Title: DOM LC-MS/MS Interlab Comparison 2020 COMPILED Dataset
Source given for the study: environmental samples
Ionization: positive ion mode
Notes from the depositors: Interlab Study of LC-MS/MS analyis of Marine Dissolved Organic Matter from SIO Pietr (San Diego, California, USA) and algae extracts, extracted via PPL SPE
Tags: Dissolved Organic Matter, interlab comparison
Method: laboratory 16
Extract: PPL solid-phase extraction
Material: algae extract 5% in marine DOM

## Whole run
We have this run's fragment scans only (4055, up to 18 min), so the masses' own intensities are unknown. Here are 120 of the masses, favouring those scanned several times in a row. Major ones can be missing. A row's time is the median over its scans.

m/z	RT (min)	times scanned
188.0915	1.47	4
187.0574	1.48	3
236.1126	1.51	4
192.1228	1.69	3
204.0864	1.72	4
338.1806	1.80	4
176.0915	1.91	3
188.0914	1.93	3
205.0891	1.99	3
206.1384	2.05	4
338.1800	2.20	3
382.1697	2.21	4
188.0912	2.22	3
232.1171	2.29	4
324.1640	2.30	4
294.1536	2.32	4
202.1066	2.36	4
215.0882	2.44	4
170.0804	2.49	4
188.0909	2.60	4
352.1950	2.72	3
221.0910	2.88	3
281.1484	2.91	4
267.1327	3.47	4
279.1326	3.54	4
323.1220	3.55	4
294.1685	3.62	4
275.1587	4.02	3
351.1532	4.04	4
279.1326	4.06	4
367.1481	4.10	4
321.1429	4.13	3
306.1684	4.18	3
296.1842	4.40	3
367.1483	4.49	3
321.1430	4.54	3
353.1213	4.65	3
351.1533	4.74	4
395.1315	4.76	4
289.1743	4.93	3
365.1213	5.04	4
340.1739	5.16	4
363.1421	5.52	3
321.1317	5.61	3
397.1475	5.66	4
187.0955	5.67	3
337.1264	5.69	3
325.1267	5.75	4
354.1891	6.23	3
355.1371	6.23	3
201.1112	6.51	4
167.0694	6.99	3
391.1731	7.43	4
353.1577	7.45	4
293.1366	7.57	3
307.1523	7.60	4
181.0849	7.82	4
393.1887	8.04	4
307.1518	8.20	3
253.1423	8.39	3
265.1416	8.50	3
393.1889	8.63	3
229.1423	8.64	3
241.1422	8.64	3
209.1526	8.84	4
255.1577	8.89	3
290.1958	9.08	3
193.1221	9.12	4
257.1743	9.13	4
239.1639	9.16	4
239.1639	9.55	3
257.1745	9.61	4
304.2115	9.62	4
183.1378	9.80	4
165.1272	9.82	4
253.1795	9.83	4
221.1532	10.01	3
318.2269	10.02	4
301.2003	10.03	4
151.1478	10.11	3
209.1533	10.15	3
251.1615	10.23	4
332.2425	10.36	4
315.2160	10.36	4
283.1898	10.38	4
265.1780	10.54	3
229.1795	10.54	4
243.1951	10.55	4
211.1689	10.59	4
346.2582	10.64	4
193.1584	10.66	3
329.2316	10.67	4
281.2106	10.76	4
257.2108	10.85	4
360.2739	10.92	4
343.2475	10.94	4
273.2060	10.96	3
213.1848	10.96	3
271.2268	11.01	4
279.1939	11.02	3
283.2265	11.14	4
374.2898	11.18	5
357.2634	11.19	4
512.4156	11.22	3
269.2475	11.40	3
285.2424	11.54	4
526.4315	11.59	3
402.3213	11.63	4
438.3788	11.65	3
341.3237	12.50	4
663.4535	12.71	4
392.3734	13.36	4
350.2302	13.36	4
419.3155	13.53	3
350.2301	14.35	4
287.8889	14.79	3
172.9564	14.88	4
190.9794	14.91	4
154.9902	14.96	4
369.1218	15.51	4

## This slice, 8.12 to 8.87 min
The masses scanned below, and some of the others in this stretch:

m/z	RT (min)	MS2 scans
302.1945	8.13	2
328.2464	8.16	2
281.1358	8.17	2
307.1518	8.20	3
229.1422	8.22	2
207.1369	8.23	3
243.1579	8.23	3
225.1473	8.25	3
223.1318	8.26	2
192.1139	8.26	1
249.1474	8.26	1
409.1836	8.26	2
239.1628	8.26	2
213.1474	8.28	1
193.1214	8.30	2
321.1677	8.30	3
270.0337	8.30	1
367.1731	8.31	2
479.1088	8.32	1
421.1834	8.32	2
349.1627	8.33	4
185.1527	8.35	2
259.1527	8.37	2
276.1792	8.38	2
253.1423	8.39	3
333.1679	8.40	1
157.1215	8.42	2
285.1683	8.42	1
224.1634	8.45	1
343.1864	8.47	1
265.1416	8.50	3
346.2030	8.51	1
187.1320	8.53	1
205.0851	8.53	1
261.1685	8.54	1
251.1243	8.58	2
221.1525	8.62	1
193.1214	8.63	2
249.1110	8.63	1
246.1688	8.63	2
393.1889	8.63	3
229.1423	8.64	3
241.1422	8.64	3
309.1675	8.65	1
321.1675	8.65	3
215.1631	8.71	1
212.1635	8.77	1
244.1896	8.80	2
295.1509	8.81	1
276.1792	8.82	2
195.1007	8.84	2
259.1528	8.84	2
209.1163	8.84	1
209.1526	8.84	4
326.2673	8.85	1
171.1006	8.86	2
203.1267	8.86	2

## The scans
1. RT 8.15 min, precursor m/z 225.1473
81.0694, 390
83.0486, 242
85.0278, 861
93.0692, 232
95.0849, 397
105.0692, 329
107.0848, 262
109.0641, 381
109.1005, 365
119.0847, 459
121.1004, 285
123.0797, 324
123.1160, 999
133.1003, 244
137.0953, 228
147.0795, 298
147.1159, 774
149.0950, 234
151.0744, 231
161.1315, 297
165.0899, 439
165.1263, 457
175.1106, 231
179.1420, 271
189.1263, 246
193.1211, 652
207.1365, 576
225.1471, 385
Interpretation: Ion C13H21O3+, likely [M+H]+ of C13H20O3; structure open.
Chance of each structure for C13H20O3 [M+H]+:
- Methyl jasmonate, CCC=CCC1C(=O)CCC1CC(=O)OC: 0.44
- methyl (E)-4-oxo-4-(1,2,2-trimethylcyclopentyl)but-2-enoate, COC(=O)C=CC(=O)C1(C)CCCC1(C)C: 0.04
- other: 0.52
Assigned peaks:
- 81.0694 C6H9+
- 83.0486 C5H7O+
- 85.0278 C4H5O2+
- 93.0692 C7H9+
- 95.0849 C7H11+
- 105.0692 C8H9+
- 107.0848 C8H11+
- 109.0641 C7H9O+
- 109.1005 C8H13+
- 119.0847 C9H11+
- 121.1004 C9H13+
- 123.0797 C8H11O+
- 123.1160 C9H15+
- 133.1003 C10H13+ (loss of C3H8O3)
- 137.0953 C9H13O+ (loss of C4H8O2)
- 147.0795 C10H11O+
- 147.1159 C11H15+ (loss of C2H6O3)
- 149.0950 C10H13O+ (loss of C3H8O2)
- 151.0744 C9H11O2+ (loss of C4H10O)
- 161.1315 C12H17+ (loss of CH2O2 + H2O)
- 165.0899 C10H13O2+ (loss of C3H8O)
- 165.1263 C11H17O+ (loss of C2H4O2)
- 175.1106 C12H15O+
- 179.1420 C12H19O+ (loss of CH2O2)
- 189.1263 C13H17O+ (loss of 2 H2O)
- 193.1211 C12H17O2+ (loss of CH4O)
- 207.1365 C13H19O2+ (loss of H2O)
- 225.1471 C13H21O3+ (precursor)

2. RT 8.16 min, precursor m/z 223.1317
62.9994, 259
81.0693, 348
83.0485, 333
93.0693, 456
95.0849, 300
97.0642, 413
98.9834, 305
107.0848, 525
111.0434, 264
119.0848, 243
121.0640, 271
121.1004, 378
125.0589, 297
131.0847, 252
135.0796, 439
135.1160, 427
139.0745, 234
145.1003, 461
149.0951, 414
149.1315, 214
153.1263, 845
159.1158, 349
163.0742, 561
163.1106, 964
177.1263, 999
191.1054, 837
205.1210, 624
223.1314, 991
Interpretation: Ion formula C13H19O3+; adduct and structure open. Possibly formed in the source.
Assigned peaks:
- 81.0693 C6H9+
- 83.0485 C5H7O+
- 93.0693 C7H9+
- 95.0849 C7H11+
- 97.0642 C6H9O+
- 107.0848 C8H11+
- 111.0434 C6H7O2+
- 119.0848 C9H11+
- 121.0640 C8H9O+
- 121.1004 C9H13+
- 125.0589 C7H9O2+ (loss of C6H10O)
- 131.0847 C10H11+ (loss of C3H8O3)
- 135.0796 C9H11O+ (loss of C4H8O2)
- 135.1160 C10H15+ (loss of C3H4O3)
- 139.0745 C8H11O2+ (loss of C5H8O)
- 145.1003 C11H13+ (loss of C2H6O3)
- 149.0951 C10H13O+ (loss of C3H6O2)
- 149.1315 C11H17+ (loss of C2H2O3)
- 153.1263 C10H17O+ (loss of C3H2O2)
- 159.1158 C12H15+ (loss of CH2O2 + H2O)
- 163.0742 C10H11O2+ (loss of C3H8O)
- 163.1106 C11H15O+ (loss of C2H4O2)
- 177.1263 C12H17O+ (loss of CH2O2)
- 191.1054 C12H15O2+ (loss of CH4O)
- 205.1210 C13H17O2+ (loss of H2O)
- 223.1314 C13H19O3+ (precursor)

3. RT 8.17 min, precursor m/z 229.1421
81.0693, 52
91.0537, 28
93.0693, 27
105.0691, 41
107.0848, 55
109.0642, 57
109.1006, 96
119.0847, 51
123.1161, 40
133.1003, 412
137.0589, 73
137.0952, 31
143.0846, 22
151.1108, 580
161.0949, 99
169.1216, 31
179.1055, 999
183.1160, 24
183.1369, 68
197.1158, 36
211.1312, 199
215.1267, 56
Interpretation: Ion formula C12H21O4+; adduct and structure open.
Assigned peaks:
- 81.0693 C6H9+
- 105.0691 C8H9+
- 107.0848 C8H11+
- 109.0642 C7H9O+
- 109.1006 C8H13+
- 119.0847 C9H11+
- 123.1161 C9H15+
- 133.1003 C10H13+
- 151.1108 C10H15O+ (loss of C2H6O3)
- 161.0949 C11H13O+
- 179.1055 C11H15O2+
- 183.1369 C11H19O2+ (loss of CH2O2)
- 211.1312 C12H19O3+ (loss of H2O)
- 215.1267 C11H19O4+ (loss of CH2)

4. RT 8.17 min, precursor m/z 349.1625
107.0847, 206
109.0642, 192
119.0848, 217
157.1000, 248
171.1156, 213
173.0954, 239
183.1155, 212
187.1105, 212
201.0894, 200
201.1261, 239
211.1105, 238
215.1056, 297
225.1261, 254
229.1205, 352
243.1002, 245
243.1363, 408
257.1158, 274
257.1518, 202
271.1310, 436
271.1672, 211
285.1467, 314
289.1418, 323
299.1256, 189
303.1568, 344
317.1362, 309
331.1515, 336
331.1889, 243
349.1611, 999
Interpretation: Ion formula C19H25O6+; adduct and structure open.
Assigned peaks:
- 107.0847 C8H11+
- 109.0642 C7H9O+
- 119.0848 C9H11+
- 157.1000 C12H13+
- 171.1156 C13H15+
- 173.0954 C12H13O+
- 183.1155 C14H15+
- 187.1105 C13H15O+
- 201.0894 C13H13O2+
- 201.1261 C14H17O+
- 211.1105 C15H15O+
- 215.1056 C14H15O2+
- 225.1261 C16H17O+
- 229.1205 C15H17O2+
- 243.1002 C15H15O3+
- 243.1363 C16H19O2+
- 257.1158 C16H17O3+ (loss of C3H8O3)
- 257.1518 C17H21O2+ (loss of C2H4O4)
- 271.1310 C17H19O3+ (loss of C2H6O3)
- 271.1672 C18H23O2+ (loss of CH2O4)
- 285.1467 C18H21O3+ (loss of CH2O2 + H2O)
- 289.1418 C17H21O4+ (loss of C2H4O2)
- 299.1256 C18H19O4+
- 303.1568 C18H23O4+ (loss of CH2O2)
- 317.1362 C18H21O5+ (loss of CH4O)
- 331.1515 C19H23O5+ (loss of H2O)
- 349.1611 C19H25O6+ (precursor)

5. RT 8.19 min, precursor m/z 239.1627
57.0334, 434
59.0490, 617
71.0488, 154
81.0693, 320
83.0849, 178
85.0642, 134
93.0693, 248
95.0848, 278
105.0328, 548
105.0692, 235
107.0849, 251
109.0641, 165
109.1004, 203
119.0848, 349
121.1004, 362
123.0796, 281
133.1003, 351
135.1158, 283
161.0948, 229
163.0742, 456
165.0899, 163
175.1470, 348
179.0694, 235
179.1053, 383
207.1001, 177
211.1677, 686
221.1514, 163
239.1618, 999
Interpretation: Ion formula C14H23O3+; adduct and structure open.
Assigned peaks:
- 57.0334 C3H5O+
- 59.0490 C3H7O+
- 71.0488 C4H7O+
- 81.0693 C6H9+
- 83.0849 C6H11+
- 85.0642 C5H9O+
- 93.0693 C7H9+
- 95.0848 C7H11+
- 105.0328 C7H5O+
- 105.0692 C8H9+
- 107.0849 C8H11+
- 109.0641 C7H9O+
- 109.1004 C8H13+
- 119.0848 C9H11+
- 121.1004 C9H13+
- 123.0796 C8H11O+
- 133.1003 C10H13+
- 135.1158 C10H15+
- 161.0948 C11H13O+
- 165.0899 C10H13O2+ (loss of C4H10O)
- 175.1470 C13H19+ (loss of CH2O2 + H2O)
- 179.1053 C11H15O2+ (loss of C3H8O)
- 211.1677 C13H23O2+ (loss of CO)
- 239.1618 C14H23O3+ (precursor)

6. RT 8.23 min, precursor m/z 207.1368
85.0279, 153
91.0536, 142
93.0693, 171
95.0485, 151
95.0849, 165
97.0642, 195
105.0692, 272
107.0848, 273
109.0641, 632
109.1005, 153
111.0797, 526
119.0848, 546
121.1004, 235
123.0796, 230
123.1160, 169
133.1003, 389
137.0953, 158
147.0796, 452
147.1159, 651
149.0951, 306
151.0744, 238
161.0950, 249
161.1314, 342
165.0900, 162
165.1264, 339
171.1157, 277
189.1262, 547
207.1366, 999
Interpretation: Ion formula C13H19O2+; adduct and structure open.
Assigned peaks:
- 85.0279 C4H5O2+
- 91.0536 C7H7+
- 93.0693 C7H9+
- 95.0485 C6H7O+
- 95.0849 C7H11+
- 97.0642 C6H9O+
- 105.0692 C8H9+
- 107.0848 C8H11+
- 109.0641 C7H9O+ (loss of C6H10O)
- 109.1005 C8H13+ (loss of C5H6O2)
- 111.0797 C7H11O+ (loss of C6H8O)
- 119.0848 C9H11+ (loss of C4H8O2)
- 121.1004 C9H13+ (loss of C4H6O2)
- 123.0796 C8H11O+ (loss of C5H8O)
- 123.1160 C9H15+ (loss of C4H4O2)
- 133.1003 C10H13+ (loss of C3H6O2)
- 137.0953 C9H13O+ (loss of C4H6O)
- 147.0796 C10H11O+ (loss of C3H8O)
- 147.1159 C11H15+ (loss of C2H4O2)
- 149.0951 C10H13O+ (loss of C3H6O)
- 151.0744 C9H11O2+ (loss of C4H8)
- 161.0950 C11H13O+ (loss of C2H6O)
- 161.1314 C12H17+ (loss of CH2O2)
- 165.0900 C10H13O2+ (loss of C3H6)
- 165.1264 C11H17O+ (loss of C2H2O)
- 171.1157 C13H15+ (loss of 2 H2O)
- 189.1262 C13H17O+ (loss of H2O)
- 207.1366 C13H19O2+ (precursor)

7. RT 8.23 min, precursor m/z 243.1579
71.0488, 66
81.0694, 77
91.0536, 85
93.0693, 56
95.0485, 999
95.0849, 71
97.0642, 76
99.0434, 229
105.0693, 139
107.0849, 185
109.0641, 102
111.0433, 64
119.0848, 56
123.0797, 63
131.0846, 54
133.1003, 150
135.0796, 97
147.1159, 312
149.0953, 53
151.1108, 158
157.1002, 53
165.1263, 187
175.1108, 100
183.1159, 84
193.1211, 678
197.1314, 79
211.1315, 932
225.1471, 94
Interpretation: Ion formula C13H23O4+; adduct and structure open.
Assigned peaks:
- 71.0488 C4H7O+
- 81.0694 C6H9+
- 91.0536 C7H7+
- 93.0693 C7H9+
- 95.0485 C6H7O+
- 95.0849 C7H11+
- 97.0642 C6H9O+
- 99.0434 C5H7O2+
- 105.0693 C8H9+
- 107.0849 C8H11+
- 109.0641 C7H9O+
- 111.0433 C6H7O2+
- 119.0848 C9H11+
- 123.0797 C8H11O+
- 131.0846 C10H11+
- 133.1003 C10H13+
- 147.1159 C11H15+
- 149.0953 C10H13O+
- 151.1108 C10H15O+ (loss of C3H8O3)
- 157.1002 C12H13+
- 165.1263 C11H17O+ (loss of C2H6O3)
- 175.1108 C12H15O+
- 193.1211 C12H17O2+
- 211.1315 C12H19O3+ (loss of CH4O)
- 225.1471 C13H21O3+ (loss of H2O)

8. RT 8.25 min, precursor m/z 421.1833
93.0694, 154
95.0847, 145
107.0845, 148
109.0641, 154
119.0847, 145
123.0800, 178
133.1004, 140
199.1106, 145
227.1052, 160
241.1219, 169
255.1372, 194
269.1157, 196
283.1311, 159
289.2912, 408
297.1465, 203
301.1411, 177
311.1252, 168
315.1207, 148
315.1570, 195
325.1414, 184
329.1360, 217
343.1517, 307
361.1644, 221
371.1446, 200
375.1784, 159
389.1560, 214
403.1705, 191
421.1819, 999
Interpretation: Ion C22H29O8+, likely [M+H]+ of C22H28O8; structure open.
Assigned peaks:
- 93.0694 C7H9+
- 95.0847 C7H11+
- 107.0845 C8H11+
- 109.0641 C7H9O+
- 119.0847 C9H11+
- 123.0800 C8H11O+
- 133.1004 C10H13+
- 199.1106 C14H15O+
- 227.1052 C15H15O2+
- 241.1219 C16H17O2+
- 255.1372 C17H19O2+
- 269.1157 C17H17O3+
- 283.1311 C18H19O3+
- 297.1465 C19H21O3+
- 301.1411 C18H21O4+
- 311.1252 C19H19O4+
- 315.1207 C18H19O5+
- 315.1570 C19H23O4+
- 325.1414 C20H21O4+
- 329.1360 C19H21O5+ (loss of C3H8O3)
- 343.1517 C20H23O5+ (loss of C2H6O3)
- 361.1644 C20H25O6+ (loss of C2H4O2)
- 375.1784 C21H27O6+ (loss of CH2O2)
- 389.1560 C21H25O7+ (loss of CH4O)
- 421.1819 C22H29O8+ (precursor)

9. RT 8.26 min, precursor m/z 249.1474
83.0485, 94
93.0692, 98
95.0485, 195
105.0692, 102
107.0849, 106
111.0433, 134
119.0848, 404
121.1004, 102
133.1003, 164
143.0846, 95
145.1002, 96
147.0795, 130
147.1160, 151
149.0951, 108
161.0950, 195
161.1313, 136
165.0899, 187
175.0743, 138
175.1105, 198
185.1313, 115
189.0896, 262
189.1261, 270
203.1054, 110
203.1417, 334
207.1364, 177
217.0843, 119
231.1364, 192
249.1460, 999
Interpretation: Ion formula C15H21O3+; adduct and structure open.
Assigned peaks:
- 83.0485 C5H7O+
- 93.0692 C7H9+
- 95.0485 C6H7O+
- 105.0692 C8H9+
- 107.0849 C8H11+
- 111.0433 C6H7O2+
- 119.0848 C9H11+
- 121.1004 C9H13+
- 133.1003 C10H13+
- 143.0846 C11H11+
- 145.1002 C11H13+
- 147.0795 C10H11O+
- 147.1160 C11H15+
- 149.0951 C10H13O+
- 161.0950 C11H13O+ (loss of C4H8O2)
- 161.1313 C12H17+ (loss of C3H4O3)
- 165.0899 C10H13O2+ (loss of C5H8O)
- 175.0743 C11H11O2+ (loss of C4H10O)
- 175.1105 C12H15O+ (loss of C3H6O2)
- 185.1313 C14H17+ (loss of CH2O2 + H2O)
- 189.0896 C12H13O2+ (loss of C3H8O)
- 189.1261 C13H17O+ (loss of C2H4O2)
- 203.1054 C13H15O2+ (loss of C2H6O)
- 203.1417 C14H19O+ (loss of CH2O2)
- 207.1364 C13H19O2+ (loss of C2H2O)
- 231.1364 C15H19O2+ (loss of H2O)
- 249.1460 C15H21O3+ (precursor)

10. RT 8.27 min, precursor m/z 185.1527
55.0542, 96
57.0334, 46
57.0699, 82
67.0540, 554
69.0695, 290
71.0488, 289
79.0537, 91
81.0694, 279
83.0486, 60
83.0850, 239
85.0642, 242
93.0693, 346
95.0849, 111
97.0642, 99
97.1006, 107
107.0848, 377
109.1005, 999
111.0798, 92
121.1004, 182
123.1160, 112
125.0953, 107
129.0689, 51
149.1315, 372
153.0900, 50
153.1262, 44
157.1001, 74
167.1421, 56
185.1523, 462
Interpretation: Ion C11H21O2+, likely [M+H]+ of C11H20O2; structure open.
Assigned peaks:
- 55.0542 C4H7+
- 57.0334 C3H5O+
- 57.0699 C4H9+
- 67.0540 C5H7+
- 69.0695 C5H9+
- 71.0488 C4H7O+
- 79.0537 C6H7+
- 81.0694 C6H9+
- 83.0486 C5H7O+
- 83.0850 C6H11+
- 85.0642 C5H9O+
- 93.0693 C7H9+
- 95.0849 C7H11+ (loss of C4H10O2)
- 97.0642 C6H9O+ (loss of C5H12O)
- 97.1006 C7H13+ (loss of C4H8O2)
- 107.0848 C8H11+
- 109.1005 C8H13+ (loss of C3H8O2)
- 111.0798 C7H11O+ (loss of C4H10O)
- 121.1004 C9H13+
- 123.1160 C9H15+ (loss of C2H6O2)
- 125.0953 C8H13O+ (loss of C3H8O)
- 149.1315 C11H17+ (loss of 2 H2O)
- 153.1262 C10H17O+ (loss of CH4O)
- 167.1421 C11H19O+ (loss of H2O)
- 185.1523 C11H21O2+ (precursor)

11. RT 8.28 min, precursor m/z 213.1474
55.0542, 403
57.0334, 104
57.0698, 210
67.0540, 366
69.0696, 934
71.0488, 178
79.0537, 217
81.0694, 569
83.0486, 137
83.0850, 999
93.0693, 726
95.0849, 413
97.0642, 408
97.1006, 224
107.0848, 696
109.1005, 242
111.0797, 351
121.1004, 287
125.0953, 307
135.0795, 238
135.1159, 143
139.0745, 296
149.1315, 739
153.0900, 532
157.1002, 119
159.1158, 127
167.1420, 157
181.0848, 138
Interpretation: Ion formula C12H21O3+; adduct and structure open.
Assigned peaks:
- 55.0542 C4H7+
- 57.0334 C3H5O+
- 57.0698 C4H9+
- 67.0540 C5H7+
- 69.0696 C5H9+
- 71.0488 C4H7O+
- 79.0537 C6H7+
- 81.0694 C6H9+
- 83.0486 C5H7O+
- 83.0850 C6H11+
- 93.0693 C7H9+
- 95.0849 C7H11+
- 97.0642 C6H9O+
- 97.1006 C7H13+
- 107.0848 C8H11+
- 109.1005 C8H13+
- 111.0797 C7H11O+
- 121.1004 C9H13+ (loss of C3H8O3)
- 125.0953 C8H13O+ (loss of C4H8O2)
- 135.0795 C9H11O+
- 135.1159 C10H15+ (loss of C2H6O3)
- 139.0745 C8H11O2+ (loss of C4H10O)
- 149.1315 C11H17+ (loss of CH2O2 + H2O)
- 153.0900 C9H13O2+ (loss of C3H8O)
- 159.1158 C12H15+ (loss of 3 H2O)
- 167.1420 C11H19O+ (loss of CH2O2)

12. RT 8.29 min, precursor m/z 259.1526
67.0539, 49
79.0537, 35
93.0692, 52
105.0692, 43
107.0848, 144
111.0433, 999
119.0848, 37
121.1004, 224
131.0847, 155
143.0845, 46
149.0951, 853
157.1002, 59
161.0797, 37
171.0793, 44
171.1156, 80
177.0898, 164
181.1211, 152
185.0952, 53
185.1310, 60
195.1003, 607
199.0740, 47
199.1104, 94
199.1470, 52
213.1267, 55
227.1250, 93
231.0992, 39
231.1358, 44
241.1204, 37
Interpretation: Ion C13H23O5+, likely [M+H]+ of C13H22O5; structure open. Likely class: Fatty Acyls.
Chance of each structure for C13H22O5 [M+H]+:
- dimethyl 6-oxoundecanedioate, COC(=O)CCCCC(=O)CCCCC(=O)OC: 0.13
- other: 0.87
Assigned peaks:
- 67.0539 C5H7+
- 93.0692 C7H9+
- 105.0692 C8H9+
- 107.0848 C8H11+
- 111.0433 C6H7O2+
- 121.1004 C9H13+
- 131.0847 C10H11+
- 143.0845 C11H11+
- 149.0951 C10H13O+
- 157.1002 C12H13+
- 171.0793 C12H11O+
- 177.0898 C11H13O2+
- 181.1211 C11H17O2+ (loss of C2H6O3)
- 195.1003 C11H15O3+

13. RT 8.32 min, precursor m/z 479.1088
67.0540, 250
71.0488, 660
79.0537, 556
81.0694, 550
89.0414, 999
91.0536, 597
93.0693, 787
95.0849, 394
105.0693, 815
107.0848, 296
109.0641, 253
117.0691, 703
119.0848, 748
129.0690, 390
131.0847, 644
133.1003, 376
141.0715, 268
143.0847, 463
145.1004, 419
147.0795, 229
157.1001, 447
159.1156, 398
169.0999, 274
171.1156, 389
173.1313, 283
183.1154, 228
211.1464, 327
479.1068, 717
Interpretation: Small ions: 157.1001 C12H13+, 145.1004 C11H13+, 143.0847 C11H11+, 133.1003 C10H13+, 131.0847 C10H11+, 129.0690 C10H9+, 119.0848 C9H11+, 117.0691 C9H9+, 107.0848 C8H11+, 105.0693 C8H9+, 95.0849 C7H11+, 93.0693 C7H9+, 91.0536 C7H7+, 81.0694 C6H9+, 79.0537 C6H7+, 67.0540 C5H7+. Formula: undetermined. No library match.

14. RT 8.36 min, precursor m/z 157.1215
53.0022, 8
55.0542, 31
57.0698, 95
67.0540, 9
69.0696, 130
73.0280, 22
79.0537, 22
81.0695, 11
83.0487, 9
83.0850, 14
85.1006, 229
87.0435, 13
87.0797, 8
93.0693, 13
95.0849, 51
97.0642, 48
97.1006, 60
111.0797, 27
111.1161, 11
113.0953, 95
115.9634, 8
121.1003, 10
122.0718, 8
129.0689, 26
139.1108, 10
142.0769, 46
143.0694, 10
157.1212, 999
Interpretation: Ion formula C9H17O2+; adduct and structure open.
Assigned peaks:
- 55.0542 C4H7+
- 57.0698 C4H9+
- 69.0696 C5H9+ (loss of C4H8O2)
- 73.0280 C3H5O2+ (loss of C6H12)
- 79.0537 C6H7+
- 81.0695 C6H9+ (loss of C3H8O2)
- 83.0487 C5H7O+ (loss of C4H10O)
- 83.0850 C6H11+ (loss of C3H6O2)
- 85.1006 C6H13+ (loss of C3H4O2)
- 87.0435 C4H7O2+ (loss of C5H10)
- 93.0693 C7H9+
- 95.0849 C7H11+ (loss of C2H6O2)
- 97.0642 C6H9O+ (loss of C3H8O)
- 97.1006 C7H13+ (loss of C2H4O2)
- 111.0797 C7H11O+ (loss of C2H6O)
- 111.1161 C8H15+ (loss of CH2O2)
- 113.0953 C7H13O+ (loss of C2H4O)
- 121.1003 C9H13+ (loss of 2 H2O)
- 139.1108 C9H15O+ (loss of H2O)
- 157.1212 C9H17O2+ (precursor)

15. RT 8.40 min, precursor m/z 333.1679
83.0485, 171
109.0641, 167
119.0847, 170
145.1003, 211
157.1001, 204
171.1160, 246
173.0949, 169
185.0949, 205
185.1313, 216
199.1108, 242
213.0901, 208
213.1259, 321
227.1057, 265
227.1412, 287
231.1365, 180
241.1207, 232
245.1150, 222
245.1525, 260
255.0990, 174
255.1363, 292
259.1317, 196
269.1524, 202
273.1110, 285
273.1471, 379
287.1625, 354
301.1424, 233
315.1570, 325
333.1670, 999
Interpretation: Ion formula C19H25O5+; adduct and structure open.
Assigned peaks:
- 83.0485 C5H7O+
- 109.0641 C7H9O+
- 119.0847 C9H11+
- 145.1003 C11H13+
- 157.1001 C12H13+
- 171.1160 C13H15+
- 173.0949 C12H13O+
- 185.0949 C13H13O+
- 185.1313 C14H17+
- 199.1108 C14H15O+
- 213.0901 C14H13O2+
- 213.1259 C15H17O+
- 227.1057 C15H15O2+
- 227.1412 C16H19O+
- 231.1365 C15H19O2+
- 241.1207 C16H17O2+ (loss of C3H8O3)
- 245.1150 C15H17O3+ (loss of C4H8O2)
- 245.1525 C16H21O2+ (loss of C3H4O3)
- 255.1363 C17H19O2+ (loss of C2H6O3)
- 259.1317 C16H19O3+ (loss of C3H6O2)
- 269.1524 C18H21O2+ (loss of CH2O2 + H2O)
- 273.1110 C16H17O4+ (loss of C3H8O)
- 273.1471 C17H21O3+ (loss of C2H4O2)
- 287.1625 C18H23O3+ (loss of CH2O2)
- 301.1424 C18H21O4+ (loss of CH4O)
- 315.1570 C19H23O4+ (loss of H2O)
- 333.1670 C19H25O5+ (precursor)

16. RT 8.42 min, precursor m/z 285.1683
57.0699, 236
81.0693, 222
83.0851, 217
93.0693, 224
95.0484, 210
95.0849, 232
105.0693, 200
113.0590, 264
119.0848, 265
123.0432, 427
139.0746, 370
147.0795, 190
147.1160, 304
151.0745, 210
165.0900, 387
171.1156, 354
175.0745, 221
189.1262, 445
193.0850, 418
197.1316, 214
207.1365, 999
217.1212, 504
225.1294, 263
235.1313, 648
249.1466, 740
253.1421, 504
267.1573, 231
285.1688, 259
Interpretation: Ion C15H25O5+, likely [M+H]+ of C15H24O5; structure open.
Assigned peaks:
- 57.0699 C4H9+
- 81.0693 C6H9+
- 83.0851 C6H11+
- 93.0693 C7H9+
- 95.0484 C6H7O+
- 95.0849 C7H11+
- 105.0693 C8H9+
- 113.0590 C6H9O2+
- 119.0848 C9H11+
- 123.0432 C7H7O2+
- 139.0746 C8H11O2+
- 147.0795 C10H11O+
- 147.1160 C11H15+
- 151.0745 C9H11O2+
- 165.0900 C10H13O2+
- 171.1156 C13H15+
- 189.1262 C13H17O+
- 207.1365 C13H19O2+ (loss of C2H6O3)
- 217.1212 C14H17O2+
- 235.1313 C14H19O3+
- 249.1466 C15H21O3+ (loss of 2 H2O)
- 253.1421 C14H21O4+ (loss of CH4O)
- 267.1573 C15H23O4+ (loss of H2O)
- 285.1688 C15H25O5+ (precursor)

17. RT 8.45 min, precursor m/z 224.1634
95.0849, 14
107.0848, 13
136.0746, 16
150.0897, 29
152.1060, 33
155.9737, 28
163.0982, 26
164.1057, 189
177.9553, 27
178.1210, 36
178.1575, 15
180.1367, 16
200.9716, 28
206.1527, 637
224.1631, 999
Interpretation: Ion C13H22NO2+, likely [M+H]+ of C13H21NO2; structure open.
Assigned peaks:
- 152.1060 C9H14NO+ (loss of C4H8O)
- 164.1057 C10H14NO+ (loss of C3H8O)
- 178.1210 C11H16NO+ (loss of C2H6O)
- 206.1527 C13H20NO+ (loss of H2O)
- 224.1631 C13H22NO2+ (precursor)

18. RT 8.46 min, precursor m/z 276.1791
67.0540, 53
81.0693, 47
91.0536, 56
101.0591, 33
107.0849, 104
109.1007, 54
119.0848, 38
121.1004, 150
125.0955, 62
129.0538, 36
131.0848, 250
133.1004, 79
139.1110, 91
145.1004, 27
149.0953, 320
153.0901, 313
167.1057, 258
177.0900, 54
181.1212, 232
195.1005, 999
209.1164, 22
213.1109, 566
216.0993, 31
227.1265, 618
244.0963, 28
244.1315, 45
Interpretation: Comes out with scan 12, and together they fit one molecule, C13H22O5, as [M+H]+ there and [M+NH4]+ here. The ion is then C13H26NO5+.
Chance of each structure for C13H22O5 [M+NH4]+:
- dimethyl 4-oxoundecanedioate, COC(=O)CCCCCCC(=O)CCC(=O)OC: 0.43
- dimethyl 6-oxoundecanedioate, COC(=O)CCCCC(=O)CCCCC(=O)OC: 0.09
- dimethyl 5-oxoundecanedioate, COC(=O)CCCCCC(=O)CCCC(=O)OC: 0.06
- dimethyl 2-(4-oxobutyl)heptanedioate, COC(=O)CCCCC(CCCC=O)C(=O)OC: 0.06
- other: 0.36
Assigned peaks:
- 67.0540 C5H7+
- 81.0693 C6H9+
- 91.0536 C7H7+
- 107.0849 C8H11+
- 109.1007 C8H13+
- 121.1004 C9H13+
- 125.0955 C8H13O+
- 131.0848 C10H11+
- 133.1004 C10H13+
- 139.1110 C9H15O+
- 149.0953 C10H13O+
- 167.1057 C10H15O2+
- 177.0900 C11H13O2+
- 181.1212 C11H17O2+
- 195.1005 C11H15O3+
- 213.1109 C11H17O4+
- 227.1265 C12H19O4+

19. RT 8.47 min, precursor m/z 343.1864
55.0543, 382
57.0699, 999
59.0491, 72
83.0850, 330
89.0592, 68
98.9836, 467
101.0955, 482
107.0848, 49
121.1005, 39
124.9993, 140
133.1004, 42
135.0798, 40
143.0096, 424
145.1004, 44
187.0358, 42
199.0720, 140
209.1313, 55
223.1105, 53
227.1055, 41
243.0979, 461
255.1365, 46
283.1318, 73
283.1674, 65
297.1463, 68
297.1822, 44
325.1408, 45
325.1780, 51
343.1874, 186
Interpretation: Ion C14H32O7P+, likely [M+H]+ of C14H31O7P; structure open. Likely class: Organic phosphoric acids and derivatives.
Assigned peaks:
- 55.0543 C4H7+
- 57.0699 C4H9+
- 59.0491 C3H7O+
- 83.0850 C6H11+
- 89.0592 C4H9O2+
- 98.9836 H4O4P+
- 101.0955 C6H13O+
- 107.0848 C8H11+
- 124.9993 C2H6O4P+
- 133.1004 C10H13+
- 143.0096 C2H8O5P+
- 145.1004 C11H13+
- 187.0358 C4H12O6P+
- 199.0720 C6H16O5P+
- 243.0979 C8H20O6P+
- 255.1365 C10H24O5P+ (loss of C4H8O2)
- 283.1674 C12H28O5P+ (loss of C2H4O2)
- 297.1463 C12H26O6P+ (loss of C2H6O)
- 297.1822 C13H30O5P+ (loss of CH2O2)
- 325.1780 C14H30O6P+ (loss of H2O)
- 343.1874 C14H32O7P+ (precursor)

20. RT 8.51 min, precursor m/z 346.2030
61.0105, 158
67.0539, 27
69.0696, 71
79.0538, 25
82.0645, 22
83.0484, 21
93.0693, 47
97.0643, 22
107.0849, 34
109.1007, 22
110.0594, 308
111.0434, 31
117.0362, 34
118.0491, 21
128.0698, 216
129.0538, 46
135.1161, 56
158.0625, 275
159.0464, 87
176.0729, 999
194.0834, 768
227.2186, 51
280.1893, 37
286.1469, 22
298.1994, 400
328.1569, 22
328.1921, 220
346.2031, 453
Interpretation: Ion formula probably C17H32NO4S+.
Assigned peaks:
- 61.0105 C2H5S+
- 69.0696 C5H9+
- 93.0693 C7H9+
- 110.0594 C6H8NO+
- 128.0698 C6H10NO2+
- 129.0538 C6H9O3+
- 135.1161 C10H15+
- 158.0625 C7H12NOS+
- 159.0464 C7H11O2S+
- 176.0729 C7H14NO2S+
- 194.0834 C7H16NO3S+
- 298.1994 C16H28NO4+ (loss of CH4S)
- 328.1921 C17H30NO3S+ (loss of H2O)
- 346.2031 C17H32NO4S+ (precursor)

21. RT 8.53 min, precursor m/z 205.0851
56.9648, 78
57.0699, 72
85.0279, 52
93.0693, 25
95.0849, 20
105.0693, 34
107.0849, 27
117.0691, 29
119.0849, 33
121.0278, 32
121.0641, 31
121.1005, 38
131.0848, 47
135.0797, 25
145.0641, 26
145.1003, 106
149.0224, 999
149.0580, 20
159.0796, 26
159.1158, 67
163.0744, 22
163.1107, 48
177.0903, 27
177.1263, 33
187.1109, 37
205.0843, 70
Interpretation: Ion formula C12H13O3+; adduct and structure open.
Assigned peaks:
- 57.0699 C4H9+
- 85.0279 C4H5O2+
- 131.0848 C10H11+ (loss of C2H2O3)
- 149.0224 C8H5O3+ (loss of C4H8)
- 205.0843 C12H13O3+ (precursor)

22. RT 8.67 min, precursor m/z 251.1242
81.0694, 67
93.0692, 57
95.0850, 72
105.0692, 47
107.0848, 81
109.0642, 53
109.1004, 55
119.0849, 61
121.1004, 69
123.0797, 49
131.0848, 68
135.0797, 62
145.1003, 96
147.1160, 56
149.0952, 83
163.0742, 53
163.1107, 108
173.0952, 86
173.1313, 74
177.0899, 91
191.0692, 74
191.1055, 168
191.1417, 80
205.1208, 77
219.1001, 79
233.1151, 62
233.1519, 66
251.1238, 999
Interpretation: Ion formula probably C12H20NaO4+.
Assigned peaks:
- 81.0694 C6H9+
- 93.0692 C7H9+
- 95.0850 C7H11+
- 105.0692 C8H9+
- 107.0848 C8H11+
- 109.0642 C7H9O+
- 109.1004 C8H13+
- 119.0849 C9H11+
- 121.1004 C9H13+
- 123.0797 C8H11O+
- 131.0848 C10H11+
- 135.0797 C9H11O+
- 145.1003 C11H13+
- 147.1160 C11H15+
- 149.0952 C10H13O+
- 163.0742 C10H11O2+
- 163.1107 C11H15O+
- 173.0952 C12H13O+
- 177.0899 C11H13O2+
- 191.1055 C12H15O2+
- 233.1151 C12H18NaO3+ (loss of H2O)
- 251.1238 C12H20NaO4+ (precursor)

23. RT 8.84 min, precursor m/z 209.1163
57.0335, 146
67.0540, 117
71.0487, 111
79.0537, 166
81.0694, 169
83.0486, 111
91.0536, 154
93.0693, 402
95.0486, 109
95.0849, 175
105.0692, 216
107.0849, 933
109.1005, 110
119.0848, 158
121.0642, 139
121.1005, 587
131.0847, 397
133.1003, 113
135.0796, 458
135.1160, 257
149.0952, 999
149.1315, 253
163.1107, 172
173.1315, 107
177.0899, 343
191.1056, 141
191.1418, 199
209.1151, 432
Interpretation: Ion C10H18NaO3+, likely [M+Na]+ of C10H18O3; structure open.
Assigned peaks:
- 57.0335 C3H5O+
- 67.0540 C5H7+
- 71.0487 C4H7O+
- 79.0537 C6H7+
- 81.0694 C6H9+
- 83.0486 C5H7O+
- 91.0536 C7H7+
- 93.0693 C7H9+
- 95.0486 C6H7O+
- 95.0849 C7H11+
- 105.0692 C8H9+
- 107.0849 C8H11+
- 109.1005 C8H13+
- 119.0848 C9H11+
- 121.0642 C8H9O+
- 121.1005 C9H13+
- 131.0847 C10H11+
- 133.1003 C10H13+
- 135.0796 C9H11O+
- 135.1160 C10H15+
- 149.0952 C10H13O+
- 209.1151 C10H18NaO3+ (precursor)

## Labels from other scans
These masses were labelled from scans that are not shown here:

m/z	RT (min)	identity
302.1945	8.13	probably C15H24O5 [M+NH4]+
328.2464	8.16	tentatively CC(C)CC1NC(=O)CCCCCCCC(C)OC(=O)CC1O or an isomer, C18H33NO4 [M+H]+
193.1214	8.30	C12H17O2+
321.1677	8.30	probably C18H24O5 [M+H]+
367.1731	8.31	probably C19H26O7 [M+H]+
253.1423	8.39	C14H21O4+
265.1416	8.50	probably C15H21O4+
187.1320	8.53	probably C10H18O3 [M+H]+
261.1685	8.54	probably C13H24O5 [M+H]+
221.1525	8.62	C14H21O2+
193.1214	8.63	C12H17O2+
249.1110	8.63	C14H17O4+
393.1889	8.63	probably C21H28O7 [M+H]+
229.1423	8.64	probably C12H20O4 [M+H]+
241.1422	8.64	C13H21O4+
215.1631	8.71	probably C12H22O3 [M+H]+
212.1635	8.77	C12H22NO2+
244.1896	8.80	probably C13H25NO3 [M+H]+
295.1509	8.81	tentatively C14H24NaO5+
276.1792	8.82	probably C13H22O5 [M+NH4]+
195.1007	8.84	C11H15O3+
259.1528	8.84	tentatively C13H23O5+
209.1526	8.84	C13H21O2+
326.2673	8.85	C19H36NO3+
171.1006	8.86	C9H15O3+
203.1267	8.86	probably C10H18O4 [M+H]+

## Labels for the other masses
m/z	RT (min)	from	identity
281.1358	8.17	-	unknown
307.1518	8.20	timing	probably [M+Na]+ of the molecule that gives 302.1945 (C15H24O5)
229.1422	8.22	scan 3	C12H21O4+
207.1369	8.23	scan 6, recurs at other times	C13H19O2+ (perhaps background, or a peak's tail)
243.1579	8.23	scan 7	C13H23O4+
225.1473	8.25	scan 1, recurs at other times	probably C13H20O3 [M+H]+ (perhaps background, or a peak's tail)
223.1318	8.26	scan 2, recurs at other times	C13H19O3+ (perhaps background, or a peak's tail)
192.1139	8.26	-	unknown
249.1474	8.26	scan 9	C15H21O3+
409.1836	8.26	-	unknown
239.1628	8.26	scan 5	C14H23O3+
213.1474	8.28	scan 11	C12H21O3+
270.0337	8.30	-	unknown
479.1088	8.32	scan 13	unknown
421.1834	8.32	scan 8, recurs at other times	probably C22H28O8 [M+H]+ (perhaps background, or a peak's tail)
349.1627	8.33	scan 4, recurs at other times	C19H25O6+ (perhaps background, or a peak's tail)
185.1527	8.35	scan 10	probably C11H20O2 [M+H]+
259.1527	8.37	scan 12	probably C13H22O5 [M+H]+
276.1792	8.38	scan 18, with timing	probably [M+NH4]+ of the molecule that gives 259.1527 (C13H22O5)
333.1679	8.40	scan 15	C19H25O5+
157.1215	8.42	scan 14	C9H17O2+
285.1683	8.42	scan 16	probably C15H24O5 [M+H]+
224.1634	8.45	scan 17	probably C13H21NO2 [M+H]+
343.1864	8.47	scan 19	probably C14H31O7P [M+H]+
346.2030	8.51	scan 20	tentatively C17H32NO4S+
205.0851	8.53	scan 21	C12H13O3+
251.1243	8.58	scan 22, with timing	probably [M+Na]+ of the molecule that gives 229.1423 (C12H20O4)
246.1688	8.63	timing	probably [M+NH4]+ of the molecule that gives 229.1423 (C12H20O4)
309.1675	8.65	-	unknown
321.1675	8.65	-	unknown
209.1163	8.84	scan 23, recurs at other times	probably C10H18O3 [M+Na]+ (perhaps background, or a peak's tail)

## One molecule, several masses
- At 8.13 min, 2 masses probably come from one molecule, C15H24O5: 302.1945 [M+NH4]+ and 307.1518 [M+Na]+.
- At 8.37 min, 2 masses probably come from one molecule, C13H22O5: 259.1527 [M+H]+ and 276.1792 [M+NH4]+.
- At 8.64 min, 3 masses probably come from one molecule, C12H20O4: 229.1423 [M+H]+, 251.1243 [M+Na]+ and 246.1688 [M+NH4]+.